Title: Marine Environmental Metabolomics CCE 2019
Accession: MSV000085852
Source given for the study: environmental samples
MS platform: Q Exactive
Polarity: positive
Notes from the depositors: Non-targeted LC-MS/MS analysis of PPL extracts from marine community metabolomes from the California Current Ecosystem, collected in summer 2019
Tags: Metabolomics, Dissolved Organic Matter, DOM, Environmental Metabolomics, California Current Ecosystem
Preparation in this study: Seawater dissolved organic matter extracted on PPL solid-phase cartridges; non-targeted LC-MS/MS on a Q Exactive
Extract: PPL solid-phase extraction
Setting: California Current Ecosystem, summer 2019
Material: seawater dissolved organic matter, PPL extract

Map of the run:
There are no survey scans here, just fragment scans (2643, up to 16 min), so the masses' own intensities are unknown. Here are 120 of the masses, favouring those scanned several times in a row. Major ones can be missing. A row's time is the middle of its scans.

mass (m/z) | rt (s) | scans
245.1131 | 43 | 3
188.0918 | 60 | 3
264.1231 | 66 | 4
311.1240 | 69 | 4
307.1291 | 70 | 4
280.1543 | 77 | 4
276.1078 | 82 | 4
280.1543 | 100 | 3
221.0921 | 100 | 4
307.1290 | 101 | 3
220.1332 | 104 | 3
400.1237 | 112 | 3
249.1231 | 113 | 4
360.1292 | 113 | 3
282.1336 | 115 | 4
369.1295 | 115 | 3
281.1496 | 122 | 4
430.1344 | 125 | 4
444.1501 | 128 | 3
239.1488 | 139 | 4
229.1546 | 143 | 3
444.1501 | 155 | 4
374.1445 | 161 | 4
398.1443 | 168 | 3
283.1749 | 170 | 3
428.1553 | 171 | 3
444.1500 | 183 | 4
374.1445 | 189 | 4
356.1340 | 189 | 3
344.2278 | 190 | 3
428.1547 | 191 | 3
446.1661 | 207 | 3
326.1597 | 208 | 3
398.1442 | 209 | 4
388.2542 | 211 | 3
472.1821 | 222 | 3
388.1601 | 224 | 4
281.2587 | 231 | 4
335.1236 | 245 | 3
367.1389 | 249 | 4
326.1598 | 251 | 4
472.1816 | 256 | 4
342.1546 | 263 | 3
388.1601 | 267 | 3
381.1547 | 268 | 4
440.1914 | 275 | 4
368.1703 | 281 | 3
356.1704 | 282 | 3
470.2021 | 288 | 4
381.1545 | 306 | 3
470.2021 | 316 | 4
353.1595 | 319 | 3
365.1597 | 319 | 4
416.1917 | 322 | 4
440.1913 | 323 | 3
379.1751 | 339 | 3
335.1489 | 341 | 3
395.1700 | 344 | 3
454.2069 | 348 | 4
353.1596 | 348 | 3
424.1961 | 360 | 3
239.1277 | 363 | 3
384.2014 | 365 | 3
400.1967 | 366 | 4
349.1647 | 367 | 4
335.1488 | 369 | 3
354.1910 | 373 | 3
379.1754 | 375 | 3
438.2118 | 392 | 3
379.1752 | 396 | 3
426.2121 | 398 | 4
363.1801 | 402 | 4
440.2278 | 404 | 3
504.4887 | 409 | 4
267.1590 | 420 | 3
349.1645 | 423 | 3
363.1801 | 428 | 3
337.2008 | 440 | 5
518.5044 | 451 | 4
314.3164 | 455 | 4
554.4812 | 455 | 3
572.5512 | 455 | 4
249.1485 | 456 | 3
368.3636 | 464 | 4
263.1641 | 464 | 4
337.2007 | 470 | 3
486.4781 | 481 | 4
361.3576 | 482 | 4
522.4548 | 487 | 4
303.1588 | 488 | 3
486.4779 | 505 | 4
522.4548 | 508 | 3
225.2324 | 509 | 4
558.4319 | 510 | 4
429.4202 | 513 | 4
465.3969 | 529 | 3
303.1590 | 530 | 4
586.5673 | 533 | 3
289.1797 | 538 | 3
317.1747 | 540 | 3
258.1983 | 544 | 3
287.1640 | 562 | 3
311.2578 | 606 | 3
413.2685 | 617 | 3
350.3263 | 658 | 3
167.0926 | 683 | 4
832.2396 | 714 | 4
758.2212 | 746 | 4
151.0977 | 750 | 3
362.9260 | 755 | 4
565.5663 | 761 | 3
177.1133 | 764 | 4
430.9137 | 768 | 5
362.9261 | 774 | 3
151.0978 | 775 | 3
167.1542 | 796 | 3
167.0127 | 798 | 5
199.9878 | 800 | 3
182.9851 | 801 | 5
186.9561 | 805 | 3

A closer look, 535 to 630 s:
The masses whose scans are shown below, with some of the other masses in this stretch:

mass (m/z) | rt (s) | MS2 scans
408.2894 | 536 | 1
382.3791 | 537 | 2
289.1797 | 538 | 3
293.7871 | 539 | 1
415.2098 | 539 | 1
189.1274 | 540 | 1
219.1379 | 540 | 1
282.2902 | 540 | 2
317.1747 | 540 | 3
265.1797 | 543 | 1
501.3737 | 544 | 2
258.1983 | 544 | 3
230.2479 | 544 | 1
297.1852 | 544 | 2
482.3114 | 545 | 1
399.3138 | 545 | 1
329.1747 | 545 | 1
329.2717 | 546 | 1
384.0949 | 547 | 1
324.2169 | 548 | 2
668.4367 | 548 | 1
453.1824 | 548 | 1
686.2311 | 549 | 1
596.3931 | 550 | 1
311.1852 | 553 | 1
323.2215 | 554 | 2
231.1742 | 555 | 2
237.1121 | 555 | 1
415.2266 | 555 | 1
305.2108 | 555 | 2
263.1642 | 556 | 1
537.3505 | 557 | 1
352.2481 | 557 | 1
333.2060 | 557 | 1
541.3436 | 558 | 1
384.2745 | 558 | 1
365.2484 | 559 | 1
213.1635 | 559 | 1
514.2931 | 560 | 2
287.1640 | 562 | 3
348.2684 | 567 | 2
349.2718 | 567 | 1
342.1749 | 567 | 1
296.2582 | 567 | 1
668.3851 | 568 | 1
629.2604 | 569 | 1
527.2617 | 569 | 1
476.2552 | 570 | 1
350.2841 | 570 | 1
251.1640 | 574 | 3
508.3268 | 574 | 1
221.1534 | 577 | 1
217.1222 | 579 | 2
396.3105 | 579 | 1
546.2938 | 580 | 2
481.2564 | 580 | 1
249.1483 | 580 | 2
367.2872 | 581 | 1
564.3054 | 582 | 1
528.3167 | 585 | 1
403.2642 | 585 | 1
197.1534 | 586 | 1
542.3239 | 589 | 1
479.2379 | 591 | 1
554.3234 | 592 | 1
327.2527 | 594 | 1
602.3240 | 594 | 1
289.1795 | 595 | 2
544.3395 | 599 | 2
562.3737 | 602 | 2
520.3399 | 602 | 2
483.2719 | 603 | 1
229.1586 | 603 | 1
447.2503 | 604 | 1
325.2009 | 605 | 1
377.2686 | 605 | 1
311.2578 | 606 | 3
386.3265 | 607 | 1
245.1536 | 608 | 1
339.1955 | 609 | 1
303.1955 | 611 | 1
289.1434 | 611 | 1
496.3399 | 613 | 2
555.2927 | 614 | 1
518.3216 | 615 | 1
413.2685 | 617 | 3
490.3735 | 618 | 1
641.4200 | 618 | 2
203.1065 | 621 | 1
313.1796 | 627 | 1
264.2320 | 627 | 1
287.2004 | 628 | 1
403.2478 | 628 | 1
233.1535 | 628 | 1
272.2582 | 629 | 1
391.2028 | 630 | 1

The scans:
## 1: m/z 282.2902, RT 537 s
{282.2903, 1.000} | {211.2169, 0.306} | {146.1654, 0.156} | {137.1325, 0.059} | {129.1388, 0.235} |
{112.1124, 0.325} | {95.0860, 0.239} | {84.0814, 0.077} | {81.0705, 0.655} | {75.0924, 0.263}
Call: Likely formula C17H35N3 ([M+H]+, ion C17H36N3+).
Assigned peaks:
- 75.0924: C3H11N2+
- 81.0705: C6H9+
- 84.0814: C5H10N+
- 95.0860: C7H11+
- 112.1124: C7H14N+
- 129.1388: C7H17N2+
- 137.1325: C10H17+
- 146.1654: C7H20N3+
- 211.2169: C13H27N2+
- 282.2903: C17H36N3+ (precursor)
Candidates for C17H35N3 [M+H]+, with the chance of each:
- CC(C)=CCCC(C)=CCNCCCNCCCCN (in silico) (0.08)
- CC(C)=CCCC(C)=CCNCCCCNCCCN (in silico) (0.06)
- not listed (0.86)

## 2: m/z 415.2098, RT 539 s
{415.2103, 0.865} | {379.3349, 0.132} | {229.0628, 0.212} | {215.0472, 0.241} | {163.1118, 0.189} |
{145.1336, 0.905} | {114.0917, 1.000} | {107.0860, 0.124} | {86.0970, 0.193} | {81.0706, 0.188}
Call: Small ions: 163.1118 C11H15O+, 145.1336 C7H17N2O+, 114.0917 C6H12NO+, 107.0860 C8H11+, 86.0970 C5H12N+, 81.0706 C6H9+. Commonly read as 86.0970 (leucine or isoleucine immonium), though other structures fit. Formula: undetermined. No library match.

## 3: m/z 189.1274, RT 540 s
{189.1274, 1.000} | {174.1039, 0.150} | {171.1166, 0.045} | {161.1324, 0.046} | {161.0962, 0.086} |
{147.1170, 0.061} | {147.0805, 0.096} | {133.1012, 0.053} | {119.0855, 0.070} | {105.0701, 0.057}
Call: Ion formula C13H17O+; adduct and structure open.
Assigned peaks:
- 105.0701: C8H9+
- 119.0855: C9H11+
- 147.0805: C10H11O+
- 147.1170: C11H15+
- 161.0962: C11H13O+
- 161.1324: C12H17+
- 171.1166: C13H15+
- 174.1039: C12H14O+•
- 189.1274: C13H17O+ (precursor)

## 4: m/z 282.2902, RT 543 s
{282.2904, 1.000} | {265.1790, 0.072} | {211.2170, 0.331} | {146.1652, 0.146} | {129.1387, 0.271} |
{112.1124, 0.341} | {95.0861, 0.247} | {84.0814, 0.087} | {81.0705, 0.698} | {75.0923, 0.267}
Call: Likely formula C17H35N3 ([M+H]+, ion C17H36N3+).
Assigned peaks:
- 75.0923: C3H11N2+
- 81.0705: C6H9+
- 84.0814: C5H10N+
- 95.0861: C7H11+
- 112.1124: C7H14N+
- 129.1387: C7H17N2+
- 146.1652: C7H20N3+
- 211.2170: C13H27N2+
- 282.2904: C17H36N3+ (precursor)
Candidates for C17H35N3 [M+H]+, with the chance of each:
- CC(C)=CCCC(C)=CCNCCCNCCCCN (in silico) (0.08)
- CC(C)=CCCC(C)=CCNCCCCNCCCN (in silico) (0.06)
- not listed (0.86)

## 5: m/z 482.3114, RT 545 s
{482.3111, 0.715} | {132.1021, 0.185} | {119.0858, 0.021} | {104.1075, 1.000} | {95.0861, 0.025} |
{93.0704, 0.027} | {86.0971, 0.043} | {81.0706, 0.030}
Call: Tentative composition C26H44NO7+.
Assigned peaks:
- 86.0971: C5H12N+
- 104.1075: C5H14NO+
- 132.1021: C6H14NO2+
- 482.3111: C26H44NO7+ (precursor)

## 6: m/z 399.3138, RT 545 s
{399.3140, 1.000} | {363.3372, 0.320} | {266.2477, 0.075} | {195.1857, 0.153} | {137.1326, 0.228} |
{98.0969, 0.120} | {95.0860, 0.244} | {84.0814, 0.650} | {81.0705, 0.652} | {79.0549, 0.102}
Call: Mass differences fit HCl to 363.3372. Small ions: 137.1326 C10H17+, 98.0969 C6H12N+, 95.0860 C7H11+, 84.0814 C5H10N+, 81.0705 C6H9+, 79.0549 C6H7+. Commonly read as 84.0814 (lysine or pipecolate immonium), though other structures fit. Formula: undetermined. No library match.

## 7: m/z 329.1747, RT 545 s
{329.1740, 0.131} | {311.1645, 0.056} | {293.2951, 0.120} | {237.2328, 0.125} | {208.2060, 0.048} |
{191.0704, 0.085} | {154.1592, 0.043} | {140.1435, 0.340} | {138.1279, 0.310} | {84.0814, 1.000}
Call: Small ions: 140.1435 C9H18N+, 138.1279 C9H16N+, 84.0814 C5H10N+. Commonly read as 84.0814 (lysine or pipecolate immonium), though other structures fit. Formula: undetermined. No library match.

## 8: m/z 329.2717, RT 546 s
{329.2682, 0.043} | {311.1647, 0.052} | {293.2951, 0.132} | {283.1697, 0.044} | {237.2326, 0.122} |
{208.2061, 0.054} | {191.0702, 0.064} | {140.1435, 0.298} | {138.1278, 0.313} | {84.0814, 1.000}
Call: Mass differences fit HCl to 293.2951. Small ions: 140.1435 C9H18N+, 138.1278 C9H16N+, 84.0814 C5H10N+. Commonly read as 84.0814 (lysine or pipecolate immonium), though other structures fit. Formula: undetermined. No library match.

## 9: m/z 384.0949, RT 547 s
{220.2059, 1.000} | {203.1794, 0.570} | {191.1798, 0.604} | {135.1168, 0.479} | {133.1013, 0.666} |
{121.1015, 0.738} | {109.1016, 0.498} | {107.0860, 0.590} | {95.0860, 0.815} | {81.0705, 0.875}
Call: Small ions: 135.1168 C10H15+, 109.1016 C8H13+, 107.0860 C8H11+, 95.0860 C7H11+, 81.0705 C6H9+. Formula: undetermined. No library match.

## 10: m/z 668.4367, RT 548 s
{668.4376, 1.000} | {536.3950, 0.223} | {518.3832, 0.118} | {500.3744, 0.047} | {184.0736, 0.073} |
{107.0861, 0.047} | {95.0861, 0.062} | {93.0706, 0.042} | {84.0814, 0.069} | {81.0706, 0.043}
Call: Mass differences fit C5H8O4 to 536.3950. Small ions: 107.0861 C8H11+, 95.0861 C7H11+, 93.0706 C7H9+, 84.0814 C5H10N+. Commonly read as 84.0814 (lysine or pipecolate immonium), though other structures fit. Formula: undetermined. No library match.

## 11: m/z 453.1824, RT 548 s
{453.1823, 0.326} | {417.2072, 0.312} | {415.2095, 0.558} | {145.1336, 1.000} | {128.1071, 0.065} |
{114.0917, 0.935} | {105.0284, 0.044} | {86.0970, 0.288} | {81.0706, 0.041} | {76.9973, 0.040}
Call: Mass differences fit HCl to 417.2072. Small ions: 145.1336 C7H17N2O+, 128.1071 C7H14NO+, 114.0917 C6H12NO+, 86.0970 C5H12N+. Commonly read as 86.0970 (leucine or isoleucine immonium), though other structures fit. Formula: undetermined. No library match.

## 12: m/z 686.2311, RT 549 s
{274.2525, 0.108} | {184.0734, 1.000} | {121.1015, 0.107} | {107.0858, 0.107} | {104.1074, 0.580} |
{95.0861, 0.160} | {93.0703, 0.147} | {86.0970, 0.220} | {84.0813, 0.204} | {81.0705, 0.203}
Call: Small ions: 107.0858 C8H11+, 104.1074 C5H14NO+, 95.0861 C7H11+, 93.0703 C7H9+, 86.0970 C5H12N+, 84.0813 C5H10N+, 81.0705 C6H9+. Commonly read as 104.1074 (choline), 84.0813 (lysine or pipecolate immonium), though other structures fit. Formula: undetermined. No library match.

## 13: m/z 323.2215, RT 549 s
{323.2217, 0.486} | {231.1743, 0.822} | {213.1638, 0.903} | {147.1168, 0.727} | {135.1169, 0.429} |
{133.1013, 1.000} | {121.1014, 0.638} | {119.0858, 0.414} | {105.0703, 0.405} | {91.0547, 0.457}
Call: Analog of Dihydrotestosterone (CC12CCC3C(CCC4CC(=O)CCC43C)C1CCC2O); mass difference +31.9898, +O2. Ion C19H31O4+, neutral C19H30O4. The scaffold is a hypothesis.
Assigned peaks:
- 91.0547: C7H7+
- 105.0703: C8H9+
- 119.0858: C9H11+
- 135.1169: C10H15+
- 147.1168: C11H15+
- 213.1638: C16H21+
- 323.2217: C19H31O4+ (precursor)

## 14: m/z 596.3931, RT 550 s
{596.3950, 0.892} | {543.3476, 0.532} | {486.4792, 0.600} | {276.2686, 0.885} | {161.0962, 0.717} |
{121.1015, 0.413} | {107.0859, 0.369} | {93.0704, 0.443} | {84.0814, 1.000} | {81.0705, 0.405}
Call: Small ions: 161.0962 C11H13O+, 107.0859 C8H11+, 93.0704 C7H9+, 84.0814 C5H10N+, 81.0705 C6H9+. Commonly read as 84.0814 (lysine or pipecolate immonium), though other structures fit. Tentative formulas, best first: C29H59NO9P+ 0.14; C36H54NO6+ 0.09. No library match.

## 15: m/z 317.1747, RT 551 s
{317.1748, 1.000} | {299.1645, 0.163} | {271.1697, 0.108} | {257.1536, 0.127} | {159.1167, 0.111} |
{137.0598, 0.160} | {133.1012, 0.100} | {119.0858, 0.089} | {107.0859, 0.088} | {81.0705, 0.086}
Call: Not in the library, but it fragments like adrenosterone (CC12CC(=O)C3C(CCC4=CC(=O)CCC43C)C1CCC2=O) offset by +15.9949 = +O. Likely C19H24O4, observed as [M+H]+. Treat the relationship as a lead only.
Assigned peaks:
- 81.0705: C6H9+
- 107.0859: C8H11+
- 119.0858: C9H11+
- 137.0598: C8H9O2+
- 159.1167: C12H15+
- 257.1536: C17H21O2+
- 271.1697: C18H23O2+
- 299.1645: C19H23O3+
- 317.1748: C19H25O4+ (precursor)

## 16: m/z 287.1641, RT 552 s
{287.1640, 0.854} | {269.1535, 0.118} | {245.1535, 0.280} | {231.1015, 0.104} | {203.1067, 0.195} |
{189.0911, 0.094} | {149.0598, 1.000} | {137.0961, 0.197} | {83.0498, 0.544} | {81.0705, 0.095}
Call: Ion formula C18H23O3+; adduct and structure open.
Assigned peaks:
- 81.0705: C6H9+
- 83.0498: C5H7O+
- 137.0961: C9H13O+
- 149.0598: C9H9O2+
- 189.0911: C12H13O2+
- 203.1067: C13H15O2+
- 231.1015: C14H15O3+
- 245.1535: C16H21O2+
- 269.1535: C18H21O2+
- 287.1640: C18H23O3+ (precursor)

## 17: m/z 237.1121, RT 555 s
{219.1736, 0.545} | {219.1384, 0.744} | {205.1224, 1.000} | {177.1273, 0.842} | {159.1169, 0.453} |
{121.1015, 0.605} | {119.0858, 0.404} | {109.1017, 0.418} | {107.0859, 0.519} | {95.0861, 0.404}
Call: Small ions: 159.1169 C12H15+, 119.0858 C9H11+, 109.1017 C8H13+, 107.0859 C8H11+, 95.0861 C7H11+. Formula: undetermined. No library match.

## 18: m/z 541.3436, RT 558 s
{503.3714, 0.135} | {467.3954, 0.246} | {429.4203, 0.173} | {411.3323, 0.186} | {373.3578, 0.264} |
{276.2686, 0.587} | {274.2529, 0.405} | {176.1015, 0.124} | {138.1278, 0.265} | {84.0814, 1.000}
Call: Small ions: 138.1278 C9H16N+, 84.0814 C5H10N+. Commonly read as 84.0814 (lysine or pipecolate immonium), though other structures fit. Formula: undetermined. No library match.

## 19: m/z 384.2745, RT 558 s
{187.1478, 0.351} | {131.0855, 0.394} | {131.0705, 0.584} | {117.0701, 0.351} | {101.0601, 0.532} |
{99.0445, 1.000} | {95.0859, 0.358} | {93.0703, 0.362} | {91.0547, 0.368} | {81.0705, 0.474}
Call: Probably FA 20:4;O3 methyl ester, C21H34O5, as [M+NH4]+.
Assigned peaks:
- 81.0705: C6H9+
- 91.0547: C7H7+
- 93.0703: C7H9+
- 95.0859: C7H11+
- 99.0445: C5H7O2+
- 101.0601: C5H9O2+
- 117.0701: C9H9+
- 131.0705: C6H11O3+
- 131.0855: C10H11+
- 187.1478: C14H19+

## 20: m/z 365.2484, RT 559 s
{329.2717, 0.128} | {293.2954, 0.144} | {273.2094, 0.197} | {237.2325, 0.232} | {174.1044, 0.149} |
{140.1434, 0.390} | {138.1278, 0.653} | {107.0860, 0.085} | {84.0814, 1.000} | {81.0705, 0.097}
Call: Small ions: 140.1434 C9H18N+, 138.1278 C9H16N+, 107.0860 C8H11+, 84.0814 C5H10N+, 81.0705 C6H9+. Commonly read as 84.0814 (lysine or pipecolate immonium), though other structures fit. Formula: undetermined. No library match.

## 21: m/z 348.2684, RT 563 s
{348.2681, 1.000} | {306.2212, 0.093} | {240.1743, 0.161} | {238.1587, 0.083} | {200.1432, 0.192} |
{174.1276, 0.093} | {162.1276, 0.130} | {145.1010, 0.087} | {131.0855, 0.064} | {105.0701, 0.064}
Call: Tentative composition C25H34N+.
Assigned peaks:
- 105.0701: C8H9+
- 131.0855: C10H11+
- 162.1276: C11H16N+
- 174.1276: C12H16N+
- 200.1432: C14H18N+
- 348.2681: C25H34N+ (precursor)

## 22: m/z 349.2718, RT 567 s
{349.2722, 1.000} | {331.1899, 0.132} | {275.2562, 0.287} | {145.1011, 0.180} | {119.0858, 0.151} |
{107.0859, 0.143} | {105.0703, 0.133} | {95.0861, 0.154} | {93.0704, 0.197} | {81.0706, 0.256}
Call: Small ions: 119.0858 C9H11+, 107.0859 C8H11+, 105.0703 C8H9+, 95.0861 C7H11+, 93.0704 C7H9+, 81.0706 C6H9+. Formula: undetermined. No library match.

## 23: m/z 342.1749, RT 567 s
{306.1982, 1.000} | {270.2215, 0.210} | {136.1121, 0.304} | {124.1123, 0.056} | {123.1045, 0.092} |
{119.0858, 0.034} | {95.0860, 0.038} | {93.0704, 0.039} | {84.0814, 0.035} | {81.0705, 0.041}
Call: Mass differences fit HCl to 306.1982. Small ions: 136.1121 C9H14N+, 124.1123 C8H14N+. Formula: undetermined. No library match.

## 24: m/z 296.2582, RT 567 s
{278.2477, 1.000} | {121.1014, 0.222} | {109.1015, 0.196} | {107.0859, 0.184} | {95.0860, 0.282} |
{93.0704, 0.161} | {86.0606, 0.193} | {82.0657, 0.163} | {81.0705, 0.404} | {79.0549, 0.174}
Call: A weak lead: SPB 18:3;O2, C18H33NO2, [M+H]+.
Assigned peaks:
- 79.0549: C6H7+
- 81.0705: C6H9+
- 82.0657: C5H8N+
- 86.0606: C4H8NO+
- 93.0704: C7H9+
- 95.0860: C7H11+
- 107.0859: C8H11+
- 109.1015: C8H13+
- 278.2477: C18H32NO+

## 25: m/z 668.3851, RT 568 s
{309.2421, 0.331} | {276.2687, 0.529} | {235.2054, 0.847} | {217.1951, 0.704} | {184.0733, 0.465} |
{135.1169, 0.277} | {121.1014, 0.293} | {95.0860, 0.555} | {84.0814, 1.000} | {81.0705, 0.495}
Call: Small ions: 135.1169 C10H15+, 95.0860 C7H11+, 84.0814 C5H10N+, 81.0705 C6H9+. Commonly read as 84.0814 (lysine or pipecolate immonium), though other structures fit. Formula: undetermined. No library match.

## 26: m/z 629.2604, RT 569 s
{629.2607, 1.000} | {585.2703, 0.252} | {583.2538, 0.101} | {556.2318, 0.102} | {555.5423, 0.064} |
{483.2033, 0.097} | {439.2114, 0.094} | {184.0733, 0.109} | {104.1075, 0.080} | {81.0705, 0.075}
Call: Mass differences fit C6H10O4 to 483.2033. Small ions: 104.1075 C5H14NO+, 81.0705 C6H9+. Commonly read as 104.1075 (choline), though other structures fit. Formula: undetermined. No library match.

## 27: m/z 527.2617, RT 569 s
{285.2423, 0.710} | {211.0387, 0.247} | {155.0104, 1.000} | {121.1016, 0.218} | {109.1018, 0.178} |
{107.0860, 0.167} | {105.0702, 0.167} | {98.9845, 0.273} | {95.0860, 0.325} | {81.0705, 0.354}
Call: Probably LPI 14:0, C23H45O12P, as [M+H-H2O]+.
Assigned peaks:
- 81.0705: C6H9+
- 95.0860: C7H11+
- 98.9845: H4O4P+
- 105.0702: C8H9+
- 107.0860: C8H11+
- 109.1018: C8H13+
- 155.0104: C3H8O5P+
- 211.0387: C13H7O3+
- 285.2423: C17H33O3+

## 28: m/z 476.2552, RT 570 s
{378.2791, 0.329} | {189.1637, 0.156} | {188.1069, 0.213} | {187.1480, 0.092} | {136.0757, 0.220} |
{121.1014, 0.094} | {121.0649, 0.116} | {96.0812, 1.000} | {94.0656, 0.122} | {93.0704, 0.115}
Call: Mass differences fit H3PO4 to 378.2791. Small ions: 136.0757 C8H10NO+, 121.0649 C8H9O+, 96.0812 C6H10N+, 94.0656 C6H8N+, 93.0704 C7H9+. Commonly read as 136.0757 (tyrosine immonium), though other structures fit. Formula: undetermined. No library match.

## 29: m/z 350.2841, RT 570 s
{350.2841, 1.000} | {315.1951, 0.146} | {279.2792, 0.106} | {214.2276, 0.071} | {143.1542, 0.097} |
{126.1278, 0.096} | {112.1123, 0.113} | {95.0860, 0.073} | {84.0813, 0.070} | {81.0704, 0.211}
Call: Tentative composition C25H36N+.
Assigned peaks:
- 81.0704: C6H9+
- 84.0813: C5H10N+
- 95.0860: C7H11+
- 112.1123: C7H14N+
- 126.1278: C8H16N+
- 350.2841: C25H36N+ (precursor)
Candidates for C25H35N [M+H]+, with the chance of each:
- CC1=C2CC34CCC(C)C2(CC1)C3(C)CC#CCC1CCCC12CN2C4 (0.31)
- CC1CCC2(C)C(=CCC3C2CCC2(C)C(c4cccnc4)CCC32)C1 (0.05)
- not listed (0.64)

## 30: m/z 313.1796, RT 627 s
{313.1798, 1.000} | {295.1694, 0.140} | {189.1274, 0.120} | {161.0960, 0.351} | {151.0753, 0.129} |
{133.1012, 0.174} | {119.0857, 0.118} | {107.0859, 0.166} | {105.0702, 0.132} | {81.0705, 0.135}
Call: Ion formula C20H25O3+; adduct and structure open. May be an in-source fragment.
Assigned peaks:
- 81.0705: C6H9+
- 105.0702: C8H9+
- 107.0859: C8H11+
- 119.0857: C9H11+
- 151.0753: C9H11O2+
- 161.0960: C11H13O+
- 189.1274: C13H17O+
- 295.1694: C20H23O2+
- 313.1798: C20H25O3+ (precursor)

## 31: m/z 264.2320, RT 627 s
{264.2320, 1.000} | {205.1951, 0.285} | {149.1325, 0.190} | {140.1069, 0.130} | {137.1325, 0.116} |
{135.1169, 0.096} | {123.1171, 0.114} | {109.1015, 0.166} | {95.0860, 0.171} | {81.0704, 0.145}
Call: Likely formula C17H29NO ([M+H]+, ion C17H30NO+). Likely class: Prenol lipids.
Assigned peaks:
- 81.0704: C6H9+
- 95.0860: C7H11+
- 109.1015: C8H13+
- 123.1171: C9H15+
- 135.1169: C10H15+
- 137.1325: C10H17+
- 140.1069: C8H14NO+
- 149.1325: C11H17+
- 205.1951: C15H25+
- 264.2320: C17H30NO+ (precursor)
Candidates for C17H29NO [M+H]+, with the chance of each:
- N-[(2E,6E)-3,7,11-trimethyldodeca-2,6,10-trienyl]acetamide, CC(=O)NCC=C(C)CCC=C(C)CCC=C(C)C (0.41)
- not listed (0.59)

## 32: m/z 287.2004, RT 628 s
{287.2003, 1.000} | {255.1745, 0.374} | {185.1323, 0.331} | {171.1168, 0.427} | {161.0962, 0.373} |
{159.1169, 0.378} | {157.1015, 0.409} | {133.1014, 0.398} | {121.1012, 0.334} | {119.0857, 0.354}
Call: Ion formula C19H27O2+; adduct and structure open.
Assigned peaks:
- 119.0857: C9H11+
- 157.1015: C12H13+
- 159.1169: C12H15+
- 161.0962: C11H13O+
- 171.1168: C13H15+
- 185.1323: C14H17+
- 255.1745: C18H23O+
- 287.2003: C19H27O2+ (precursor)

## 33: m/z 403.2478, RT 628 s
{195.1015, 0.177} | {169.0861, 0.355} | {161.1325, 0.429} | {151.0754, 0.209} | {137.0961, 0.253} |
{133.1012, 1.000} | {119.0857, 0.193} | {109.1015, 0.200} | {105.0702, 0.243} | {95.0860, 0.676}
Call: Ion formula C24H35O5+; adduct and structure open.
Assigned peaks:
- 95.0860: C7H11+
- 105.0702: C8H9+
- 109.1015: C8H13+
- 119.0857: C9H11+
- 137.0961: C9H13O+
- 151.0754: C9H11O2+
- 161.1325: C12H17+
- 169.0861: C9H13O3+
- 195.1015: C11H15O3+

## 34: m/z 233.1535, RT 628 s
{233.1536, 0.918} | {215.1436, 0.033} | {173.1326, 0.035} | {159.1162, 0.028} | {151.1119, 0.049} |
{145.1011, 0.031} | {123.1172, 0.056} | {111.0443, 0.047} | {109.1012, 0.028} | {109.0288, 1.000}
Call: Ion formula C15H21O2+; adduct and structure open.
Assigned peaks:
- 109.0288: C6H5O2+
- 111.0443: C6H7O2+
- 123.1172: C9H15+
- 151.1119: C10H15O+
- 233.1536: C15H21O2+ (precursor)

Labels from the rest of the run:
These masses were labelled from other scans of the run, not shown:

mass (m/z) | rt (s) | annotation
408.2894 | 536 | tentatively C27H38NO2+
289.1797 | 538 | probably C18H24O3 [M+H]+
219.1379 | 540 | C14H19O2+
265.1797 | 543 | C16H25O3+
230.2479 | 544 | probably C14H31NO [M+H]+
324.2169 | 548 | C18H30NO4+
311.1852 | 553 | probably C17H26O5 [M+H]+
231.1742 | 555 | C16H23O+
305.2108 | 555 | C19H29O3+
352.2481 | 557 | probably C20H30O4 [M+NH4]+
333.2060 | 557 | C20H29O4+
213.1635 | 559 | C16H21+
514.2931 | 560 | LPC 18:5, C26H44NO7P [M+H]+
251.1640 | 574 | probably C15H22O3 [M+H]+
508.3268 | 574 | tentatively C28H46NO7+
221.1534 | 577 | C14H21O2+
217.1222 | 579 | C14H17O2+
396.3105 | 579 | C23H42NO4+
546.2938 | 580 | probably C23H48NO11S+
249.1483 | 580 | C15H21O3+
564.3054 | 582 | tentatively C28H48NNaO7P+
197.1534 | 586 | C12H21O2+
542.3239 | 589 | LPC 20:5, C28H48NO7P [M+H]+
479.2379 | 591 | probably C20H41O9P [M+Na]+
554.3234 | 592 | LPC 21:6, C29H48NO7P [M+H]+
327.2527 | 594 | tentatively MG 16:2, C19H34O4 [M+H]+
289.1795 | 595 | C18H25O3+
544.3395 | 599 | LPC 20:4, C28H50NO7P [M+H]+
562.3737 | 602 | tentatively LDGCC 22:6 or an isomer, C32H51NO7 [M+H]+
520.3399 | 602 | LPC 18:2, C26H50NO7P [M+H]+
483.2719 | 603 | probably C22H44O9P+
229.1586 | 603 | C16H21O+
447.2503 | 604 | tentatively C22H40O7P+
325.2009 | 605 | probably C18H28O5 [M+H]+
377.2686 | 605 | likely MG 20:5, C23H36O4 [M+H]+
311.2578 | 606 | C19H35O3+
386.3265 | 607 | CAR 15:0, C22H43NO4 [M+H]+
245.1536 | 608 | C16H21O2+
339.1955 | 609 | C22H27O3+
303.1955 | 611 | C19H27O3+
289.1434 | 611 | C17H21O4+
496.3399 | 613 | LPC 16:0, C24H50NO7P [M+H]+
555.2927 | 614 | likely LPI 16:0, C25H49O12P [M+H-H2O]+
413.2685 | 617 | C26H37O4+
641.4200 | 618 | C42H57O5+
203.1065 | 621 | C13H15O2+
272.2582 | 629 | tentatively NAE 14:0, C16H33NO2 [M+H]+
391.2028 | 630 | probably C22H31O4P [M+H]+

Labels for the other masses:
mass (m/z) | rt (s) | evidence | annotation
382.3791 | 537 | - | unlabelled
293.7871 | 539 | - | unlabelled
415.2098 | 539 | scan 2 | unlabelled
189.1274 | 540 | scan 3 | C13H17O+
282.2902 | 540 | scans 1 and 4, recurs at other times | probably C17H35N3 [M+H]+ (perhaps background, or a peak's tail)
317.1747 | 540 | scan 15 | probably C19H24O4 [M+H]+
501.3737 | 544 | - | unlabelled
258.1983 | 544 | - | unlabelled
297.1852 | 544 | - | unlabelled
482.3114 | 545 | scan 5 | tentatively C26H44NO7+
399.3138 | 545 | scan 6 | unlabelled
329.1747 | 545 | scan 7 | unlabelled
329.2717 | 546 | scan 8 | unlabelled
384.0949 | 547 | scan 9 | unlabelled
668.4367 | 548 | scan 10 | unlabelled
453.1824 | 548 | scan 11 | unlabelled
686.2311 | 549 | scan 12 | unlabelled
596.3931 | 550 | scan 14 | unlabelled
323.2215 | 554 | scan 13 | C19H31O4+
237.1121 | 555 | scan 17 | unlabelled
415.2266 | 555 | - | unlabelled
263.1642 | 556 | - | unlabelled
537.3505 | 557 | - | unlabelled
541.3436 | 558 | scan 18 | unlabelled
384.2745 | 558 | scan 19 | likely FA 20:4;O3 methyl ester, C21H34O5 [M+NH4]+
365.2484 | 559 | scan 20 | unlabelled
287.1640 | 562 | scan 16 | C18H23O3+
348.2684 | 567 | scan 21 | tentatively C25H34N+
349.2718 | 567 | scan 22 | unlabelled
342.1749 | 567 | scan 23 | unlabelled
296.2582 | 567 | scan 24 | tentatively SPB 18:3;O2, C18H33NO2 [M+H]+
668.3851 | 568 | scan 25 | unlabelled
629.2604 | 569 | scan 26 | unlabelled
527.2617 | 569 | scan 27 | likely LPI 14:0, C23H45O12P [M+H-H2O]+
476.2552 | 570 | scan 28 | unlabelled
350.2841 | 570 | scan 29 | tentatively C25H36N+
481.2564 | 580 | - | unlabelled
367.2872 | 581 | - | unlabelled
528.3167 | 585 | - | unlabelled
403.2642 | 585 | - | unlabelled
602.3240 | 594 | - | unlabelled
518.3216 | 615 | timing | probably [M+Na]+ of the molecule that gives 496.3399 (LPC 16:0)
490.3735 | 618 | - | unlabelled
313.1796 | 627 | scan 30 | C20H25O3+
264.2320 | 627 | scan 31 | probably C17H29NO [M+H]+
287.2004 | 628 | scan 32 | C19H27O2+
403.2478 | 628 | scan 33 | C24H35O5+
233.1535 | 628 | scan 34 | C15H21O2+

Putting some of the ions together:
- At 613 s, 2 masses probably come from one molecule, LPC 16:0 (C24H50NO7P): 496.3399 [M+H]+ and 518.3216 [M+Na]+.